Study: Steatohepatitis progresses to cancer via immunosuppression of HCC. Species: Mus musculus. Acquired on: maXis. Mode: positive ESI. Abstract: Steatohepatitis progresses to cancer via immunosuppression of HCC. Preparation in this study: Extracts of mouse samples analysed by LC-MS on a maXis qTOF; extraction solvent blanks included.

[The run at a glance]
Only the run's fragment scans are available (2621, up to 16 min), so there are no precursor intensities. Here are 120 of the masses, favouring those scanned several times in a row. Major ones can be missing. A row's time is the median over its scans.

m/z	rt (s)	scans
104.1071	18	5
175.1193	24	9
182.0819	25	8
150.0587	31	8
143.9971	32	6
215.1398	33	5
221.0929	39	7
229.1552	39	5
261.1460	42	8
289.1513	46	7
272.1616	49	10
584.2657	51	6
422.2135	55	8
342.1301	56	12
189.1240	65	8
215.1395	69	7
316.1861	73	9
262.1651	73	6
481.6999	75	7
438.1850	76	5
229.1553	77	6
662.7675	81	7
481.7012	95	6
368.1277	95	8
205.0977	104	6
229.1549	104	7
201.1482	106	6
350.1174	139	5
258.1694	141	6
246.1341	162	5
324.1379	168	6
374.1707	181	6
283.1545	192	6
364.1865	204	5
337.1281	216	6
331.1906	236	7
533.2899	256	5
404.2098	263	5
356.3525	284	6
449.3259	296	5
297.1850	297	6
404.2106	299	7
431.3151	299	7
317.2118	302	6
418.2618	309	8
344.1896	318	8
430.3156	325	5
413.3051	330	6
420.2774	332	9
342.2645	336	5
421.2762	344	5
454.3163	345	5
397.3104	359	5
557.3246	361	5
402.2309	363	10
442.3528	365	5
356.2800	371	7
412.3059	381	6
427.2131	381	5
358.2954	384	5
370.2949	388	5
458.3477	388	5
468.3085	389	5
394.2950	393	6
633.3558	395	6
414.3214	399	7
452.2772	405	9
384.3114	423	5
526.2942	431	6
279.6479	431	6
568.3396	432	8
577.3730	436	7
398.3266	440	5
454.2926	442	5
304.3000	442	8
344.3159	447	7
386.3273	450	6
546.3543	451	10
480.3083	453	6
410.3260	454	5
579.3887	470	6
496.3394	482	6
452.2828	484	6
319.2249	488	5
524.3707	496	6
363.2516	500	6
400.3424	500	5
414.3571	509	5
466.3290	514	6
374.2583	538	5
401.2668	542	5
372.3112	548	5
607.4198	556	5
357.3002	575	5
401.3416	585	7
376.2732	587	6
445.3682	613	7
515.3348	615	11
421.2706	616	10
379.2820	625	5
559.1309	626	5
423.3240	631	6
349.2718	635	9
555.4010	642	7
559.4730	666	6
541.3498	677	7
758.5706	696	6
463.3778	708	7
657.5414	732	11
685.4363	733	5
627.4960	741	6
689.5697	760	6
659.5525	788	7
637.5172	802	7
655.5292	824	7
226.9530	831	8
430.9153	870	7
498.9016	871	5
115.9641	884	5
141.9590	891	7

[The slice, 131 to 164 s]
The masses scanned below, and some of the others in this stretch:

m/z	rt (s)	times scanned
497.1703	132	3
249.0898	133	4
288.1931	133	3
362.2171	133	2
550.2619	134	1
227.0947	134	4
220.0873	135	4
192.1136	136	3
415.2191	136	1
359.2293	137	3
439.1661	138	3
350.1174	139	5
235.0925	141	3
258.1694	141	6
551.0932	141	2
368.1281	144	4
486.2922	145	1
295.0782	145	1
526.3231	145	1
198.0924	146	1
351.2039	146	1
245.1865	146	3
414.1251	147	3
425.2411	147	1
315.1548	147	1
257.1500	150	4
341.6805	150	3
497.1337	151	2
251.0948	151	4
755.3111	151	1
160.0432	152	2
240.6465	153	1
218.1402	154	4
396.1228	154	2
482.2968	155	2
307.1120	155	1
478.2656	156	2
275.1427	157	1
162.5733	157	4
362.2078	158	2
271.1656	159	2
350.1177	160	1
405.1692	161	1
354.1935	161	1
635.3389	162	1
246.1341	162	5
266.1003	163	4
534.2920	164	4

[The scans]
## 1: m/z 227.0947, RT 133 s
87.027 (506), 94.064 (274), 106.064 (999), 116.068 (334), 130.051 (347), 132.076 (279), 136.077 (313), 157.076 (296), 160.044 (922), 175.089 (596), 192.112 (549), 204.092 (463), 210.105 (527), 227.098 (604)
Formula: undetermined. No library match.

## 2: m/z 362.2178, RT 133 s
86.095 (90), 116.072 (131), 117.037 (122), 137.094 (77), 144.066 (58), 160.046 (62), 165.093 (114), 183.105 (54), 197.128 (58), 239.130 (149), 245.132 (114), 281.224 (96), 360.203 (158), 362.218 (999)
Ion formula probably C17H32NO7+. The call may need more than this one scan.

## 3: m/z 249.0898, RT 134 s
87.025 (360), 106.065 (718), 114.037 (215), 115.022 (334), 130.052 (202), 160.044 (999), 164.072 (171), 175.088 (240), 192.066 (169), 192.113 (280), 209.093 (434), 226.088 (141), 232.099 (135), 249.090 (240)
Losses from the precursor: C2H2O3 to 175.088. Formula: undetermined. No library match.

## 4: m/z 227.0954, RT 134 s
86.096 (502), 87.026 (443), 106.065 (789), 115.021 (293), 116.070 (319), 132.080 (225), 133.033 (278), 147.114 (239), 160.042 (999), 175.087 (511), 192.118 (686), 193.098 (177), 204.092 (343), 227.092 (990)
By mass alone: 106.065 C7H8N+, 86.096 C5H12N+. Formula: undetermined. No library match.

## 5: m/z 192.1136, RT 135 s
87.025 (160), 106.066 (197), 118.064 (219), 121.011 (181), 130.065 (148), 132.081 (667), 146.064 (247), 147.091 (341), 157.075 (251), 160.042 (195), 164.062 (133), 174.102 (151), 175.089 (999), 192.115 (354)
Ion formula probably C10H14N3O+. This scan alone may not settle the call.

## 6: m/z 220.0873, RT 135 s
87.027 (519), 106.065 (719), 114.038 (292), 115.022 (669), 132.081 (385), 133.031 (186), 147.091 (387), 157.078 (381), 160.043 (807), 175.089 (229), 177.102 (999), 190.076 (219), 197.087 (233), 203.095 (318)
Losses from the precursor: CH2O to 190.076. Formula: undetermined. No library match.

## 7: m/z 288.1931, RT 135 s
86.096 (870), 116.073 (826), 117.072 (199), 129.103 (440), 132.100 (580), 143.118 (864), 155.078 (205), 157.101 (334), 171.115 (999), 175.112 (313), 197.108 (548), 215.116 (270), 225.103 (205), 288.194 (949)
Ion C13H26N3O4+, likely [M+H]+ of C13H25N3O4; structure open. This scan alone may not settle the call. Confidence 0.70.
Chance of each structure for C13H25N3O4 [M+H]+:
- Ile-Gly-Val, CCC(C)C(N)C(=O)NCC(=O)NC(C(=O)O)C(C)C 0.09
- Gly-Ile-Val, CCC(C)C(NC(=O)CN)C(=O)NC(C(=O)O)C(C)C 0.05
- Gly-Leu-Val, CC(C)CC(NC(=O)CN)C(=O)NC(C(=O)O)C(C)C 0.04
- Leu-Gly-Val, CC(C)CC(N)C(=O)NCC(=O)NC(C(=O)O)C(C)C 0.03
- none of these 0.79
Peaks:
- m/z 288.194 C13H26N3O4+ precursor
- m/z 175.112 C12H15O+
- m/z 157.101 C12H13+
- m/z 143.118 C7H15N2O+ (C6H11NO3 lost)
- m/z 132.100 C6H14NO2+ (C7H12N2O2 lost)
- m/z 129.103 C6H13N2O+ (C7H13NO3 lost)
- m/z 86.096 C5H12N+

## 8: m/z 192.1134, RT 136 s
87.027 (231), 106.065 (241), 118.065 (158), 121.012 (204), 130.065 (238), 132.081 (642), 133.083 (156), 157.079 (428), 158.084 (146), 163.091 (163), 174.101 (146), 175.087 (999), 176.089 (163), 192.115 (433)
Ion C10H14N3O+, likely [M+H]+ of C10H13N3O; structure open. This scan alone may not settle the call. Confidence 0.83.
Chance of each structure:
- 4-Hydroxydebrisoquine, N=C(N)N1Cc2ccccc2C(O)C1 as [M+H]+ 0.20
- 4-(Methylnitrosamino)-1-(3-pyridyl)-1-butanol, CN(CCCC(O)c1cccnc1)N=O as [M+H-H2O]+ 0.04
- 1-[4-(aminomethyl)phenyl]imidazolidin-2-one, NCc1ccc(N2CCNC2=O)cc1 as [M+H]+ 0.03
- none of these 0.73
Peaks:
- m/z 192.115 C10H14N3O+ precursor
- m/z 175.087 C10H11N2O+ (NH3 lost)
- m/z 174.101 C10H12N3+ (H2O lost)
- m/z 132.081 C9H10N+ (CH4N2O lost)
- m/z 130.065 C9H8N+ (CH6N2O lost)
- m/z 118.065 C8H8N+ (C2H6N2O lost)
- m/z 106.065 C7H8N+ (C3H6N2O lost)

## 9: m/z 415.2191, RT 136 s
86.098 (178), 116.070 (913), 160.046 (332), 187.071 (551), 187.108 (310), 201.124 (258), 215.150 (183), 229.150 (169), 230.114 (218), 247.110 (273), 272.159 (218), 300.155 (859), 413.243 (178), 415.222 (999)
By mass alone: 116.070 C5H10NO2+, 86.098 C5H12N+. Formula: undetermined. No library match.

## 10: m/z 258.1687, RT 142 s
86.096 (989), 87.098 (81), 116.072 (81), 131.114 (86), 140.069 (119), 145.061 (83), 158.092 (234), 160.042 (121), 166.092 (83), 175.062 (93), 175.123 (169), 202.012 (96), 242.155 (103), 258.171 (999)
Ion formula probably C13H24NO4+. The call may need more than this one scan. Confidence 0.69.
Chance of each structure for C13H23NO4 [M+H]+:
- 4-oxo-4-(2,2,6,6-tetramethylpiperidin-4-yl)oxybutanoic acid, CC1(C)CC(OC(=O)CCC(=O)O)CC(C)(C)N1 0.26
- none of these 0.74
Peaks:
- m/z 258.171 C13H24NO4+ precursor
- m/z 140.069 C7H10NO2+ (C6H14O2 lost)
- m/z 116.072 C5H10NO2+ (C8H14O2 lost)
- m/z 86.096 C5H12N+ (C8H12O4 lost)

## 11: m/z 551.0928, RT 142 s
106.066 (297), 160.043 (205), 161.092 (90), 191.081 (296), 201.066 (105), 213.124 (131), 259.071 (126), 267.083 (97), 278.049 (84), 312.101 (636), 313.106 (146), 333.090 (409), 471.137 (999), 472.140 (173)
Losses from the precursor: SO3 to 471.137. By mass alone: 106.066 C7H8N+. Formula: undetermined. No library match.

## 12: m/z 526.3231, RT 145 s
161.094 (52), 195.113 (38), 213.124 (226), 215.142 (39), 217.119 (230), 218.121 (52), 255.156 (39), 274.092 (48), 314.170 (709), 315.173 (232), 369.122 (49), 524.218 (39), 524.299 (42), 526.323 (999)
Ion C25H44N5O7+, likely [M+H]+ of C25H43N5O7; structure open. Confidence 0.95.
Chance of each structure for C25H43N5O7 [M+H]+:
- CCC(C)C(NC(=O)C(N)C(C)C)C(=O)N1CCCC1C(=O)N1CCCC1C(=O)NC(C(=O)O)C(C)O (in silico) 0.10
- CC(C)CC(NC(=O)C(N)C(C)C)C(=O)N1CCCC1C(=O)N1CCCC1C(=O)NC(C(=O)O)C(C)O (in silico) 0.07
- none of these 0.83
Peaks:
- m/z 526.323 C25H44N5O7+ precursor
- m/z 314.170 C14H24N3O5+
- m/z 255.156 C9H23N2O6+
- m/z 217.119 C9H17N2O4+
- m/z 215.142 C15H19O+
- m/z 213.124 C10H17N2O3+
- m/z 195.113 C10H15N2O2+
- m/z 161.094 C6H13N2O3+

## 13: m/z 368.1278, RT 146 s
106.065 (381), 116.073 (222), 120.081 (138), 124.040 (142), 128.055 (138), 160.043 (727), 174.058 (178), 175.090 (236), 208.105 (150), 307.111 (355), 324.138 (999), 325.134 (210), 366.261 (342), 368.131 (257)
Ion C16H22N3O5S+, likely [M+H]+ of C16H21N3O5S; structure open. Confidence 0.75.
Chance of each structure for C16H21N3O5S [M+H]+:
- CC1(C)SC(C(NC(=O)C(N)c2ccccc2)C(=O)O)NC1C(=O)O 0.41
- none of these 0.59
Peaks:
- m/z 368.131 C16H22N3O5S+ precursor
- m/z 324.138 C15H22N3O3S+ (CO2 lost)
- m/z 307.111 C15H19N2O3S+ (CH3NO2 lost)
- m/z 175.090 C7H15N2OS+ (C9H7NO4 lost)
- m/z 174.058 C7H12NO2S+ (C9H10N2O3 lost)
- m/z 160.043 C6H10NO2S+
- m/z 124.040 C6H6NO2+
- m/z 120.081 C8H10N+
- m/z 106.065 C7H8N+

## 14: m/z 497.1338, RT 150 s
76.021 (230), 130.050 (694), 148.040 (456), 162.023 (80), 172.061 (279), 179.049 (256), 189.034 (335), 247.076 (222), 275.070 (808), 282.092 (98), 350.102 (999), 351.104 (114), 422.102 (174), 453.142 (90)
Ion C20H25N4O9S+, likely [M+H]+ of C20H24N4O9S; structure open. Confidence 0.81.
Peaks:
- m/z 453.142 C19H25N4O7S+ (CO2 lost)
- m/z 422.102 C18H20N3O7S+ (C2H5NO2 lost)
- m/z 172.061 C7H10NO4+
- m/z 162.023 C5H8NO3S+
- m/z 148.040 C8H6NO2+
- m/z 130.050 C5H8NO3+
- m/z 76.021 C2H6NS+

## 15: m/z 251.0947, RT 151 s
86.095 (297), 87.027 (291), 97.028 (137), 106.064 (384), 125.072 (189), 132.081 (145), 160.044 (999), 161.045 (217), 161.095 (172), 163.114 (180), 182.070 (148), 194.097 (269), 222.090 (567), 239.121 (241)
By mass alone: 125.072 C6H9N2O+, 86.095 C5H12N+. Candidate ion formulas, none certain: C12H16N2O2P+ 0.26. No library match.

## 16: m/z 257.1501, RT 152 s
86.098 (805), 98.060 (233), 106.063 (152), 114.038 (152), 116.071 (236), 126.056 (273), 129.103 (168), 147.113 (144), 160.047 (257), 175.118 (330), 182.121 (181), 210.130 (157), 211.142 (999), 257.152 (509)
Ion formula probably C12H21N2O4+. Confidence 0.67. Class: Carboxylic acids and derivatives.
Peaks:
- m/z 257.152 C12H21N2O4+ precursor
- m/z 211.142 C11H19N2O2+ (CH2O2 lost)
- m/z 147.113 C6H15N2O2+ (C6H6O2 lost)
- m/z 129.103 C6H13N2O+ (C6H8O3 lost)
- m/z 126.056 C6H8NO2+ (C6H13NO2 lost)
- m/z 116.071 C5H10NO2+ (C7H11NO2 lost)
- m/z 98.060 C5H8NO+ (C7H13NO3 lost)
- m/z 86.098 C5H12N+ (C7H9NO4 lost)

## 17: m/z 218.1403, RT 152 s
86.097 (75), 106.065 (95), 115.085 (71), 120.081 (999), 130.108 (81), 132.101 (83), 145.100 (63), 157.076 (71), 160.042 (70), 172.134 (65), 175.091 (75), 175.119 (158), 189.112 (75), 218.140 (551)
By mass alone: 86.097 C5H12N+. Candidate ion formulas, none certain: C10H20NO4+ 0.41. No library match.

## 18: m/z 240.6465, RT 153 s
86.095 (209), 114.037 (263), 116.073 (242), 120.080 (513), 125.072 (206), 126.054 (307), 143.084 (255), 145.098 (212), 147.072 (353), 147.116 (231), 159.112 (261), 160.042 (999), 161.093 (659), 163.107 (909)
Formula: undetermined. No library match.

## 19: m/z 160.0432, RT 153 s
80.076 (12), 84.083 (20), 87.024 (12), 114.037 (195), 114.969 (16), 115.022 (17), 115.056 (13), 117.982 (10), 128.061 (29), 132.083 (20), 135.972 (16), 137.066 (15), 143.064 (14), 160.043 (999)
Ion formula probably C6H10NO2S+. Confidence 0.71.
Peaks:
- m/z 160.043 C6H10NO2S+ precursor
- m/z 115.022 C5H7OS+ (CH3NO lost)
- m/z 114.037 C5H8NS+ (CH2O2 lost)

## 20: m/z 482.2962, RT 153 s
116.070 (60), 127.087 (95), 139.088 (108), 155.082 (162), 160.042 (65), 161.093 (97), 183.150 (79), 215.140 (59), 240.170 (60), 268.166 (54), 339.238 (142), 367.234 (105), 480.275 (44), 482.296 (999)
Ion C23H40N5O6+, likely [M+H]+ of C23H39N5O6; structure open. Confidence 0.93.
Peaks:
- m/z 482.296 C23H40N5O6+ precursor
- m/z 367.234 C18H31N4O4+ (C5H9NO2 lost)
- m/z 339.238 C17H31N4O3+ (C6H9NO3 lost)
- m/z 268.166 C13H22N3O3+
- m/z 240.170 C12H22N3O2+
- m/z 215.140 C10H19N2O3+
- m/z 183.150 C10H19N2O+
- m/z 161.093 C6H13N2O3+
- m/z 155.082 C7H11N2O2+
- m/z 139.088 C7H11N2O+
- m/z 127.087 C6H11N2O+
- m/z 116.070 C5H10NO2+

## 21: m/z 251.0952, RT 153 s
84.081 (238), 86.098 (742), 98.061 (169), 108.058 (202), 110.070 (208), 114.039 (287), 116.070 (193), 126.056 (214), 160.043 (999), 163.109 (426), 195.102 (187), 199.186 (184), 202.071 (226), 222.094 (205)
Candidate ion formulas, none certain: C11H15N4OS+ 0.74. If right, neutral C11H14N4OS, [M+H]+. Assuming C11H15N4OS+: assigned ions: 114.039 C5H8NS+, 110.070 C5H8N3+, 98.061 C5H8NO+, 86.098 C5H12N+, 84.081 C5H10N+. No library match.

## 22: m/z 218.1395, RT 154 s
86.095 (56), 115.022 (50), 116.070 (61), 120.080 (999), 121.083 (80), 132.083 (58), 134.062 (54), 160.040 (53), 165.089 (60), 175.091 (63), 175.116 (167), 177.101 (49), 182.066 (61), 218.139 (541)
By mass alone: 116.070 C5H10NO2+, 86.095 C5H12N+. Candidate ion formulas, none certain: C10H20NO4+ 0.19. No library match.

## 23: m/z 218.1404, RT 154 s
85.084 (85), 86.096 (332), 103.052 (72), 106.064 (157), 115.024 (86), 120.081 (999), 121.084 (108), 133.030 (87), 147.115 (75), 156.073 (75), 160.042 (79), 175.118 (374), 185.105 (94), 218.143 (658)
By mass alone: 86.096 C5H12N+. Formula: undetermined. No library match.

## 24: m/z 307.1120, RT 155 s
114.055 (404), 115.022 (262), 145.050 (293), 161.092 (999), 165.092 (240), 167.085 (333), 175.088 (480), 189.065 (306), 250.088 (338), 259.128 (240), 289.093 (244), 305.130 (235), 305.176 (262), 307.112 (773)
By mass alone: 114.055 C5H8NO2+. Candidate ion formulas, none certain: C15H19N2O3S+ 0.10. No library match.

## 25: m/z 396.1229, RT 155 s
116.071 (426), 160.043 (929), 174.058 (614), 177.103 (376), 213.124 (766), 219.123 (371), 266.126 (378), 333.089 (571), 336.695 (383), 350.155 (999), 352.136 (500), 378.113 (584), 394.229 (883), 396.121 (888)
Ion C17H22N3O6S+, likely [M+H]+ of C17H21N3O6S; structure open. Confidence 0.79.
Peaks:
- m/z 396.121 C17H22N3O6S+ precursor
- m/z 378.113 C17H20N3O5S+ (H2O lost)
- m/z 333.089 C16H17N2O4S+ (CH5NO2 lost)
- m/z 213.124 C10H17N2O3+ (C7H5NO3S lost)
- m/z 177.103 C10H13N2O+
- m/z 174.058 C7H12NO2S+
- m/z 160.043 C6H10NO2S+
- m/z 116.071 C5H10NO2+

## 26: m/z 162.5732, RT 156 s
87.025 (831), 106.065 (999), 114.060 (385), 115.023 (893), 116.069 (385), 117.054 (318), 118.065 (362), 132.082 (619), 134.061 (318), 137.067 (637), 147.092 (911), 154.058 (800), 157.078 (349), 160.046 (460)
Formula: undetermined. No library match.

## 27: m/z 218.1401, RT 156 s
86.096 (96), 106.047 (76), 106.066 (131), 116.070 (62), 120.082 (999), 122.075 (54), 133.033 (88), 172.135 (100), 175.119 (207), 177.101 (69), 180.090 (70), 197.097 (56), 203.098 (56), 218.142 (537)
Candidate ion formulas, none certain: C10H20NO4+ 0.52. If right, neutral C10H19NO4, [M+H]+. Assuming C10H20NO4+: peaks explained: 120.082 C8H10N+, 116.070 C5H10NO2+, 106.066 C7H8N+, 86.096 C5H12N+. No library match.

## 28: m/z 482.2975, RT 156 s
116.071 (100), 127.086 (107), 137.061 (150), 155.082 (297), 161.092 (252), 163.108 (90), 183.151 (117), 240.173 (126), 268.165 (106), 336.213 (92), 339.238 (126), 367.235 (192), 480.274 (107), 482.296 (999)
Ion C23H40N5O6+, likely [M+H]+ of C23H39N5O6; structure open. This scan alone may not settle the call. Confidence 0.92.
Peaks:
- m/z 482.296 C23H40N5O6+ precursor
- m/z 367.235 C18H31N4O4+ (C5H9NO2 lost)
- m/z 339.238 C17H31N4O3+ (C6H9NO3 lost)
- m/z 268.165 C13H22N3O3+
- m/z 240.173 C17H22N+
- m/z 163.108 C6H15N2O3+
- m/z 161.092 C6H13N2O3+
- m/z 155.082 C7H11N2O2+
- m/z 137.061 C8H9O2+
- m/z 127.086 C6H11N2O+
- m/z 116.071 C5H10NO2+

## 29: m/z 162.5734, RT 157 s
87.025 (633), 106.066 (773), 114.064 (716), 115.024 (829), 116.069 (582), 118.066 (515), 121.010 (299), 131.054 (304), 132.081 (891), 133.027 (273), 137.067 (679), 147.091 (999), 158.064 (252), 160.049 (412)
Formula: undetermined. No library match.

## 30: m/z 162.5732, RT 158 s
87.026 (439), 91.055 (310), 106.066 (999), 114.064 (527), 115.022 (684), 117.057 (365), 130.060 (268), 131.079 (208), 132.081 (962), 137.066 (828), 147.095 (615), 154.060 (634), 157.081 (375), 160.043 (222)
Formula: undetermined. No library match.

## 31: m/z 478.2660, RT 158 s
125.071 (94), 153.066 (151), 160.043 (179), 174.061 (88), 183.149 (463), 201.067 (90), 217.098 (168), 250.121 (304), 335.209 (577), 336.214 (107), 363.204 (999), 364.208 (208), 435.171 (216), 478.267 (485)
Ion C23H36N5O6+, likely [M+H]+ of C23H35N5O6; structure open. This scan alone may not settle the call. Confidence 0.71.
Peaks:
- m/z 478.267 C23H36N5O6+ precursor
- m/z 363.204 C18H27N4O4+ (C5H9NO2 lost)
- m/z 217.098 C12H13N2O2+
- m/z 201.067 C11H9N2O2+
- m/z 183.149 C10H19N2O+
- m/z 153.066 C7H9N2O2+
- m/z 125.071 C6H9N2O+

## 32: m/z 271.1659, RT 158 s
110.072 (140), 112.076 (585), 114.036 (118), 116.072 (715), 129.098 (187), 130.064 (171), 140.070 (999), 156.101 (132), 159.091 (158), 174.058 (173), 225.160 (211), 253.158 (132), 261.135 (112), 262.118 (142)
Ion formula probably C13H23N2O4+. Confidence 0.60.
Peaks:
- m/z 225.160 C12H21N2O2+ (CH2O2 lost)
- m/z 159.091 C10H11N2+
- m/z 156.101 C8H14NO2+ (C5H9NO2 lost)
- m/z 140.070 C7H10NO2+ (C6H13NO2 lost)
- m/z 130.064 C9H8N+
- m/z 116.072 C5H10NO2+ (C8H13NO2 lost)
- m/z 112.076 C6H10NO+ (C7H13NO3 lost)

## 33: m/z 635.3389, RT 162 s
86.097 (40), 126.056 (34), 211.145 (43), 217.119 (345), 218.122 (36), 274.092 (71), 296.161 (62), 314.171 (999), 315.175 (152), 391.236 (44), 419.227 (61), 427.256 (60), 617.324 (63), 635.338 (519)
Ion C30H47N6O9+, likely [M+H]+ of C30H46N6O9; structure open. Confidence 0.91.
Chance of each structure for C30H46N6O9 [M+H]+:
- CC(C)CC(NC(=O)C1CCCN1C(=O)C1CCC(=O)N1)C(=O)N1CCCC1C(=O)N1CCCC1C(=O)NC(C(=O)O)C(C)O (in silico) 0.13
- CCC(C)C(NC(=O)C1CCCN1C(=O)C1CCC(=O)N1)C(=O)N1CCCC1C(=O)N1CCCC1C(=O)NC(C(=O)O)C(C)O (in silico) 0.03
- none of these 0.84
Peaks:
- m/z 635.338 C30H47N6O9+ precursor
- m/z 617.324 C30H45N6O8+ (H2O lost)
- m/z 314.171 C14H24N3O5+
- m/z 211.145 C11H19N2O2+

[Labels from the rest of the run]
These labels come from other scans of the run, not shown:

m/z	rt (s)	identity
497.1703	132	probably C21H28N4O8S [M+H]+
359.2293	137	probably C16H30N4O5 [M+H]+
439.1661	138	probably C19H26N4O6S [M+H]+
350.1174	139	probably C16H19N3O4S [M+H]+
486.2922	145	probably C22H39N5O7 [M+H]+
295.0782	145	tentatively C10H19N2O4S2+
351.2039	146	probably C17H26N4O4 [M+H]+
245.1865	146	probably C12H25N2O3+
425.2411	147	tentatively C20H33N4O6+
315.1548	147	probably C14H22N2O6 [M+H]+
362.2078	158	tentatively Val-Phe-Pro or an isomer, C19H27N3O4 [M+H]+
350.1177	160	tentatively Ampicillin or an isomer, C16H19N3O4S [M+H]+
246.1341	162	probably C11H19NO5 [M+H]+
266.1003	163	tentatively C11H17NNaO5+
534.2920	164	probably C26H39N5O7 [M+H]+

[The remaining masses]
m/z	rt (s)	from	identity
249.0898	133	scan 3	unlabelled
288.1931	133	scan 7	probably C13H25N3O4 [M+H]+
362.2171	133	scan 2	tentatively C17H32NO7+
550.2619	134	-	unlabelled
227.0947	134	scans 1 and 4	unlabelled
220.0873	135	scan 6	unlabelled
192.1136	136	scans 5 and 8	probably C10H13N3O [M+H]+
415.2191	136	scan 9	unlabelled
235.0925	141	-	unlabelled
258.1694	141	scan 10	tentatively C13H24NO4+
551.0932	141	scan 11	unlabelled
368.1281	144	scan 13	probably C16H21N3O5S [M+H]+
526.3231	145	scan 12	probably C25H43N5O7 [M+H]+
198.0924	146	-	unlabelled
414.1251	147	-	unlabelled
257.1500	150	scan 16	tentatively C12H21N2O4+
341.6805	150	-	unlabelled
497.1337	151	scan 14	probably C20H24N4O9S [M+H]+
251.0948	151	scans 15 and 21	unlabelled
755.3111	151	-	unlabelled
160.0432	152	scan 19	tentatively C6H10NO2S+
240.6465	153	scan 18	unlabelled
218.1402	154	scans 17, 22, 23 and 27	unlabelled
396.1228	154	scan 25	probably C17H21N3O6S [M+H]+
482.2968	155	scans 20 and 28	probably C23H39N5O6 [M+H]+
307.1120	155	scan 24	unlabelled
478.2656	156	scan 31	probably C23H35N5O6 [M+H]+
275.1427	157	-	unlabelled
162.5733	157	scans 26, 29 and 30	unlabelled
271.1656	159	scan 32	tentatively C13H23N2O4+
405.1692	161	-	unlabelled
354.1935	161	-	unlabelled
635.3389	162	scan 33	probably C30H46N6O9 [M+H]+